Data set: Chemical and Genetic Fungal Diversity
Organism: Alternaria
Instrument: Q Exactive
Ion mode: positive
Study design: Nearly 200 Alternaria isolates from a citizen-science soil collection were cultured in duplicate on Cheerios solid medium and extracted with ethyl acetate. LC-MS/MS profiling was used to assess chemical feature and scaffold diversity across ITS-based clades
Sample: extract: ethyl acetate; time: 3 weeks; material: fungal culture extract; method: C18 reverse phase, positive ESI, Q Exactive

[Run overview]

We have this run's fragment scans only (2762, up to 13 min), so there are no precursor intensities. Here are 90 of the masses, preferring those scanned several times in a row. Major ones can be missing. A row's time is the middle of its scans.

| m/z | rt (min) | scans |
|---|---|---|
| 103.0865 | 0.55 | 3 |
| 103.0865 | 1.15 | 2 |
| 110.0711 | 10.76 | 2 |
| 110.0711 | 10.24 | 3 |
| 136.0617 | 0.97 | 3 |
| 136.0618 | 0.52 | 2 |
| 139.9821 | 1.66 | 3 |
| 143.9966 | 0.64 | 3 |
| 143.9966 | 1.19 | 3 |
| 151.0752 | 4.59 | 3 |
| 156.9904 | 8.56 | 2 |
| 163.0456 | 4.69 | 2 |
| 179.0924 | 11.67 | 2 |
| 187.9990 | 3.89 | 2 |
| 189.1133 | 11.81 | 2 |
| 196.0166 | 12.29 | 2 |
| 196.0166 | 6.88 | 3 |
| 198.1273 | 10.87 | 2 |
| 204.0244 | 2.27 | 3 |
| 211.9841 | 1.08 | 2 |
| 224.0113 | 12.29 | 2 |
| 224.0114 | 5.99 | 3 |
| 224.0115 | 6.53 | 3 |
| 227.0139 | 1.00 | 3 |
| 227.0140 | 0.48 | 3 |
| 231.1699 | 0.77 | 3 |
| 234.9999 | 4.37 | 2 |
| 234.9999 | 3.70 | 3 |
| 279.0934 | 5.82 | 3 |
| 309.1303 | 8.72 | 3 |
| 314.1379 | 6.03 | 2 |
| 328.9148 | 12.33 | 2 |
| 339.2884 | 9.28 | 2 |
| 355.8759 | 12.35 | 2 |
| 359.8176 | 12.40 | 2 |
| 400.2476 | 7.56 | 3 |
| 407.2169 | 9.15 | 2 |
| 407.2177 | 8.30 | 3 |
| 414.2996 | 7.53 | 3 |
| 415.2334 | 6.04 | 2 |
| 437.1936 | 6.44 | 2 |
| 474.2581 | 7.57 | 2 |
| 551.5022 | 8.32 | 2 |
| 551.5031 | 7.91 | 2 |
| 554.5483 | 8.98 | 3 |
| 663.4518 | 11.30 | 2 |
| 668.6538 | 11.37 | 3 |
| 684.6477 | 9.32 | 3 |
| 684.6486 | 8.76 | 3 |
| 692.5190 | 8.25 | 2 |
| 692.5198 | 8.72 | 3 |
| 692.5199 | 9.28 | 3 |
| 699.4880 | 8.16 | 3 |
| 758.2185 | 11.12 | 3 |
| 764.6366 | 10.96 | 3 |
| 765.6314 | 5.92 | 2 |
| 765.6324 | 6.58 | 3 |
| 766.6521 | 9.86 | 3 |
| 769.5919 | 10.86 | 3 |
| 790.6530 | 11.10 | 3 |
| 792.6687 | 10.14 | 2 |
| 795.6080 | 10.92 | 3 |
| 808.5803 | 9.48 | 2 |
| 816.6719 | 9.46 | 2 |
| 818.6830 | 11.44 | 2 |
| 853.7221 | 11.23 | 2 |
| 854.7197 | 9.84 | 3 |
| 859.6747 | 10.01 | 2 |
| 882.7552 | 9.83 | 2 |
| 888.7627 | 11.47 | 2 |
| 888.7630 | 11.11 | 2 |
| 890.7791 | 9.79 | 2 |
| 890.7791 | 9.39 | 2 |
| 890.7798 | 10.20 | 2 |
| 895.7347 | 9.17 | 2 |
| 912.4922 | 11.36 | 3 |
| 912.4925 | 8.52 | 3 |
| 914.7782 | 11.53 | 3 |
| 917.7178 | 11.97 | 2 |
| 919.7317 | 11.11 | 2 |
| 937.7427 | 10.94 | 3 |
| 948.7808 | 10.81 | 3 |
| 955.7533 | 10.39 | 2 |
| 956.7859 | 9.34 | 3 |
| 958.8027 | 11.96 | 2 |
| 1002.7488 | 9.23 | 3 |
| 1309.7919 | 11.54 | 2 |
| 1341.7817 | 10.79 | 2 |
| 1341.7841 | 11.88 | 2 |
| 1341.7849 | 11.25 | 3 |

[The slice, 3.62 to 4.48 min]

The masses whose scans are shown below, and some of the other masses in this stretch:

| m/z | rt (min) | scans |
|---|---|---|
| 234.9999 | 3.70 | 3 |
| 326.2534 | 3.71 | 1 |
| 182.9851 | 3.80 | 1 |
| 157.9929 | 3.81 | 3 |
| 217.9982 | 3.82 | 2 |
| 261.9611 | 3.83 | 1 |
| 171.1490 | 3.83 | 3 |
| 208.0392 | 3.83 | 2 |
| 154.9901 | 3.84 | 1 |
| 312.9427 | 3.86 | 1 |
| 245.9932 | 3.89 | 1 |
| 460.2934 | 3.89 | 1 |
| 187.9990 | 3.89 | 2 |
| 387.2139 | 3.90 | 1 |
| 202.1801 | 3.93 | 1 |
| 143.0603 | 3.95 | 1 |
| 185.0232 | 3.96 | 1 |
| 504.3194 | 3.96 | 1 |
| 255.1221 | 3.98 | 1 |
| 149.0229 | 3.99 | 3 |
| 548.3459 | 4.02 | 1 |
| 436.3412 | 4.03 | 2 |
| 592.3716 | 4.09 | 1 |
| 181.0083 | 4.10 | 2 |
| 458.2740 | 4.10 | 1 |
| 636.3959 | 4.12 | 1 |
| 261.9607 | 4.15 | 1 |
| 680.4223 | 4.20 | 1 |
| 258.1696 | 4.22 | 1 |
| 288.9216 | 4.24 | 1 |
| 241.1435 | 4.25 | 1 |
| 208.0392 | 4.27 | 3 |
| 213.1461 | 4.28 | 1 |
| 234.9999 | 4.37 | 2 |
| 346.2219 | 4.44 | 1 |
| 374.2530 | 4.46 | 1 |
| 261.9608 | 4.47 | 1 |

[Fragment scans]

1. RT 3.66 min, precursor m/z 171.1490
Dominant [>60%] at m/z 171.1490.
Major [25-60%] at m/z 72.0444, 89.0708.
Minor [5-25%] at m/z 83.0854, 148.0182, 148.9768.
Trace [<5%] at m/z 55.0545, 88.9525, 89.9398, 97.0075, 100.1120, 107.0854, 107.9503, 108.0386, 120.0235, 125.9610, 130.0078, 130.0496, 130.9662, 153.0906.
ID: Ion C9H19N2O+, likely [M+H]+ of C9H18N2O; structure open.
Peaks:
  72.0444: C3H6NO+ loss of C6H13N
  83.0854: C6H11+ loss of C3H8N2O
  89.0708: C3H9N2O+ loss of C6H10
  100.1120: C6H14N+ loss of C3H5NO
  171.1490: C9H19N2O+ (precursor)
Possible structures for C9H18N2O [M+H]+ (probability):
  3-Cyclohexyl-1,1-dimethylurea, CN(C)C(=O)NC1CCCCC1, p=0.49
  other, p=0.51

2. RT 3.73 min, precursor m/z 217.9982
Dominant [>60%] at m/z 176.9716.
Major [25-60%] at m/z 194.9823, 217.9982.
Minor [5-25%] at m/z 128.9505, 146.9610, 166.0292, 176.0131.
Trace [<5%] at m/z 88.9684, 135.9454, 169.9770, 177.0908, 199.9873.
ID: Reads as inorganic or metal-containing ion.

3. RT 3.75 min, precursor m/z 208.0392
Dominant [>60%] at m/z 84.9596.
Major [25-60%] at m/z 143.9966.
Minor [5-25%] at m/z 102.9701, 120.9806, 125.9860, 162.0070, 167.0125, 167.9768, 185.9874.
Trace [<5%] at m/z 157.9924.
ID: Likely calcium adduct ion: CaC7H10N3O2+.

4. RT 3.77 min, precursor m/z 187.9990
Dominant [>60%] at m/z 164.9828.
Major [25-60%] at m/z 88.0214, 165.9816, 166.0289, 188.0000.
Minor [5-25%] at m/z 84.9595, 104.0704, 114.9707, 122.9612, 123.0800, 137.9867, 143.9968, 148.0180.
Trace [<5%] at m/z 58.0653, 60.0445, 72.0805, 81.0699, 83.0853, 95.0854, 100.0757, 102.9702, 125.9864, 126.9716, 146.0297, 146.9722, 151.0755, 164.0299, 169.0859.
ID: Likely calcium adduct ion: CaC6H7NO2Na+.

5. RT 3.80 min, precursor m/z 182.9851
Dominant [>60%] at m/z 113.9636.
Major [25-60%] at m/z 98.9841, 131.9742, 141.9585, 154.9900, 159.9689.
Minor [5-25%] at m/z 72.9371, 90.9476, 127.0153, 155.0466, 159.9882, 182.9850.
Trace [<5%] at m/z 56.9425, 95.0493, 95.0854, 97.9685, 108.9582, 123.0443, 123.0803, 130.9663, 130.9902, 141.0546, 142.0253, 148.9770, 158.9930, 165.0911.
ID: Likely iron adduct ion: FeC5H7N2O2+.

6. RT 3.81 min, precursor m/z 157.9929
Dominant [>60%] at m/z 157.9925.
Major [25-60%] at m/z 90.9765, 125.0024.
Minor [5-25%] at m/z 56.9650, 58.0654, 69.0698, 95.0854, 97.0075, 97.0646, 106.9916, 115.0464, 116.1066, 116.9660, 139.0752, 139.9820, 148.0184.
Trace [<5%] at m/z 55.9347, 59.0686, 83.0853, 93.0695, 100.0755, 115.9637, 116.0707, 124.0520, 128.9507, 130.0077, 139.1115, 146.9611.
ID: Precursor loses H2O to 139.9820.

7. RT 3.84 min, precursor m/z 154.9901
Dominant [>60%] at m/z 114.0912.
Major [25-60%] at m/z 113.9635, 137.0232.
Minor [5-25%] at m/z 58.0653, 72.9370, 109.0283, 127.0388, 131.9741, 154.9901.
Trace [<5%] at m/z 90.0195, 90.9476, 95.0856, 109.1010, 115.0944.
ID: Likely iron adduct ion: FeC4H7N2O+. This scan alone may not settle the call.

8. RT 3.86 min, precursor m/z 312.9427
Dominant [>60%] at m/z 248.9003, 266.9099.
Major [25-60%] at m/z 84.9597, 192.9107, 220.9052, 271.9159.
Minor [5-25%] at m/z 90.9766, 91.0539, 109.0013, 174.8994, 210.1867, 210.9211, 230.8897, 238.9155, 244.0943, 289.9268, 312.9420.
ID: Reads as inorganic or metal-containing ion.

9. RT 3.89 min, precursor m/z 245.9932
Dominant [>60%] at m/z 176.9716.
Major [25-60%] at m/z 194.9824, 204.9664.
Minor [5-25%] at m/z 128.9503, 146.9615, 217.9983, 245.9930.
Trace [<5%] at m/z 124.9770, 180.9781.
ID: Reads as inorganic or metal-containing ion.

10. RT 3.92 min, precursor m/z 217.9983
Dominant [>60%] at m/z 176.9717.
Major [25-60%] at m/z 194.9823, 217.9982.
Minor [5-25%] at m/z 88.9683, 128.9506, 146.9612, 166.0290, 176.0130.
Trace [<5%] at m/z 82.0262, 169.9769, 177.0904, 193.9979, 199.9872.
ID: Reads as inorganic or metal-containing ion.

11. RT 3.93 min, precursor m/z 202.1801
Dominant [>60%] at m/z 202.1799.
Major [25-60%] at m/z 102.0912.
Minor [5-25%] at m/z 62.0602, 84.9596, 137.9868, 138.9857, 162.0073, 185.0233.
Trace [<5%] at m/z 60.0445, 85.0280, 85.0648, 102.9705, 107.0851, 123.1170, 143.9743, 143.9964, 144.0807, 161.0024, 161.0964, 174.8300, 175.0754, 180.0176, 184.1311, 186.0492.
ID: [M+H]+ of C11H23NO2; best candidate, uncertain: 4-Hydroxy-1-(2-hydroxyethyl)-2,2,6,6-tetramethylpiperidine, CC1(C)CC(O)CC(C)(C)N1CCO.

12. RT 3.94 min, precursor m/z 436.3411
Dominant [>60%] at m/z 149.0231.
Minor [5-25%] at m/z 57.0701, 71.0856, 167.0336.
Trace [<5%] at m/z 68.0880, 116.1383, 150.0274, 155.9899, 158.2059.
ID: Ion C26H46NO4+, likely [M+NH4]+ of C26H42O4; structure open. Likely class: Benzene and substituted derivatives.
Peaks:
  57.0701: C4H9+
  71.0856: C5H11+
  149.0231: C8H5O3+
  167.0336: C8H7O4+
Possible structures for C26H42O4 [M+NH4]+ (probability):
  Dinonyl phthalate, CCCCCCCCCOC(=O)c1ccccc1C(=O)OCCCCCCCCC, p=0.11
  Octyl decyl phthalate, CCCCCCCCCCOC(=O)c1ccccc1C(=O)OCCCCCCCC, p=0.05
  1-O-heptyl 2-O-undecyl benzene-1,2-dicarboxylate, CCCCCCCCCCCOC(=O)c1ccccc1C(=O)OCCCCCCC, p=0.04
  bis(2-ethylheptyl) benzene-1,2-dicarboxylate, CCCCCC(CC)COC(=O)c1ccccc1C(=O)OCC(CC)CCCCC, p=0.03
  other, p=0.77

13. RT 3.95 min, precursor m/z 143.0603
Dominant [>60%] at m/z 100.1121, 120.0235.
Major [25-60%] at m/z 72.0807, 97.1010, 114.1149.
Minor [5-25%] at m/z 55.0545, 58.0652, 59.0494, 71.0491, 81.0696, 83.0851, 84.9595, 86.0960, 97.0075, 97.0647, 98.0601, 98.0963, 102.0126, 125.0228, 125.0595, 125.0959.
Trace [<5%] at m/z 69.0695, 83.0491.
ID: Small ions: 83.0851 C6H11+, 81.0696 C6H9+.

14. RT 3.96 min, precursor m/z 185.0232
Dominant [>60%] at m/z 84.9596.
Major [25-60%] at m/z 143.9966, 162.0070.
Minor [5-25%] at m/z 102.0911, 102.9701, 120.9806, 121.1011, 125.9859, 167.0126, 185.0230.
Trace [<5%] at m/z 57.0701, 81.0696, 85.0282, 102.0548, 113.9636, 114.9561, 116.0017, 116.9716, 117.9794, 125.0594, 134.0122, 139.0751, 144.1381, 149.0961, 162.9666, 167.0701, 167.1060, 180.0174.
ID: Likely calcium adduct ion: CaC5H9N2O3+.

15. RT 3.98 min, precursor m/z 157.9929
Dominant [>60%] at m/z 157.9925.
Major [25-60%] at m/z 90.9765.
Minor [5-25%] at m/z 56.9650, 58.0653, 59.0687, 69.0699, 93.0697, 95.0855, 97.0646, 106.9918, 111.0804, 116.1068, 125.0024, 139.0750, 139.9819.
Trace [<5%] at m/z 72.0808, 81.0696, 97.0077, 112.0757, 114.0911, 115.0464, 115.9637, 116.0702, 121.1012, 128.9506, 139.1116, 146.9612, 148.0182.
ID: Precursor loses H2O to 139.9819.

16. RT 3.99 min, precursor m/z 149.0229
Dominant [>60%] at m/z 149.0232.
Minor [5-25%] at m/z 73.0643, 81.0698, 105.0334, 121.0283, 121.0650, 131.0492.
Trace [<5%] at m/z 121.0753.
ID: Tentative composition C8H5O3+. May be an in-source fragment.

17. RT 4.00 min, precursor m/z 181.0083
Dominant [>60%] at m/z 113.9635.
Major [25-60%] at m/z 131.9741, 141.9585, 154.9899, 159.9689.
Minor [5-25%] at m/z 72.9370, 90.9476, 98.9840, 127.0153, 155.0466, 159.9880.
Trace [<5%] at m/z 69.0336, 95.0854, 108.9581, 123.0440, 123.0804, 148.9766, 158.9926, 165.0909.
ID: Reads as inorganic or metal-containing ion.

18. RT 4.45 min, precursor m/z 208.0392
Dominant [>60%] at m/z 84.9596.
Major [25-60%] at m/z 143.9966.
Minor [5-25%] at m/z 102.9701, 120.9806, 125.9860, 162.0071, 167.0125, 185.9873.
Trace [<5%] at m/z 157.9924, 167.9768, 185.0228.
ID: Likely calcium adduct ion: CaC7H10N3O2+.

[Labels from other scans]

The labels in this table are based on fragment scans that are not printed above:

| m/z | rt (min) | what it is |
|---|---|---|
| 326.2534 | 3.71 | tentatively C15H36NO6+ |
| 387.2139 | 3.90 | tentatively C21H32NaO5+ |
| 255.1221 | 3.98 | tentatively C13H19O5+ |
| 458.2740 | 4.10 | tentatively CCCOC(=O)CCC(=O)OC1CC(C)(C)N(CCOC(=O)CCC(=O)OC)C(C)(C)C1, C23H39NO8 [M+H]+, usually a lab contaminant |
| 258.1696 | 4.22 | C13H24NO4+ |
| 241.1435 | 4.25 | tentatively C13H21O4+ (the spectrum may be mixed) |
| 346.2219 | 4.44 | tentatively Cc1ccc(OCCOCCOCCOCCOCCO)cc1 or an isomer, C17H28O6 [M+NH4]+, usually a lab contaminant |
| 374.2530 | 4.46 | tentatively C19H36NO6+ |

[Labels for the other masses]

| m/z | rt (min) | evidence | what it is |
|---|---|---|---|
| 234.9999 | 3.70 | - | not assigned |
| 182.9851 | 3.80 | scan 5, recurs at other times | probably an iron adduct ion (perhaps background, or a peak's tail) |
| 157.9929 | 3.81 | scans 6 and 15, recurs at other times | not assigned (perhaps background, or a peak's tail) |
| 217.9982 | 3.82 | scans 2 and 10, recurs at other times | probably an inorganic or metal-containing ion (perhaps background, or a peak's tail) |
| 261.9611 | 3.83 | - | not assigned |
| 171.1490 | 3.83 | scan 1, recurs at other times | probably C9H18N2O [M+H]+ (perhaps background, or a peak's tail) |
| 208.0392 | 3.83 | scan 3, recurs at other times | probably a calcium adduct ion (perhaps background, or a peak's tail) |
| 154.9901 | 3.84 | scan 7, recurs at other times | probably an iron adduct ion (perhaps background, or a peak's tail) |
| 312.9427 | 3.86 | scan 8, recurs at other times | probably an inorganic or metal-containing ion (perhaps background, or a peak's tail) |
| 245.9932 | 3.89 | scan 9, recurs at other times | probably an inorganic or metal-containing ion (perhaps background, or a peak's tail) |
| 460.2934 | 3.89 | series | likely an ethoxylated polymer, in a series with steps of C2H4O |
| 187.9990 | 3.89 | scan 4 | probably a calcium adduct ion |
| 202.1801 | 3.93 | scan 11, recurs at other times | tentatively 4-Hydroxy-1-(2-hydroxyethyl)-2,2,6,6-tetramethylpiperidine, C11H23NO2 [M+H]+, usually a lab contaminant (perhaps background, or a peak's tail) |
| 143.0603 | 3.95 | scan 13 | not assigned |
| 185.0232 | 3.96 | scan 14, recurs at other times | probably a calcium adduct ion (perhaps background, or a peak's tail) |
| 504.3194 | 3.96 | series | likely an ethoxylated polymer, in a series with steps of C2H4O |
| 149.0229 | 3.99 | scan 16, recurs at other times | tentatively C8H5O3+ (perhaps background, or a peak's tail) |
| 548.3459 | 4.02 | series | likely an ethoxylated polymer, in a series with steps of C2H4O |
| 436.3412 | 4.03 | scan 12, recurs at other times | probably C26H42O4 [M+NH4]+ (perhaps background, or a peak's tail) |
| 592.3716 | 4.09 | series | likely an ethoxylated polymer, in a series with steps of C2H4O |
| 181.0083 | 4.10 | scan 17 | probably an inorganic or metal-containing ion |
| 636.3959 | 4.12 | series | likely an ethoxylated polymer, in a series with steps of C2H4O |
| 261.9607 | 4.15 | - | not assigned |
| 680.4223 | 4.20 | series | likely an ethoxylated polymer, in a series with steps of C2H4O |
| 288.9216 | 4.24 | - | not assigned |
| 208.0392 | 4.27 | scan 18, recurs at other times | probably a calcium adduct ion (perhaps background, or a peak's tail) |
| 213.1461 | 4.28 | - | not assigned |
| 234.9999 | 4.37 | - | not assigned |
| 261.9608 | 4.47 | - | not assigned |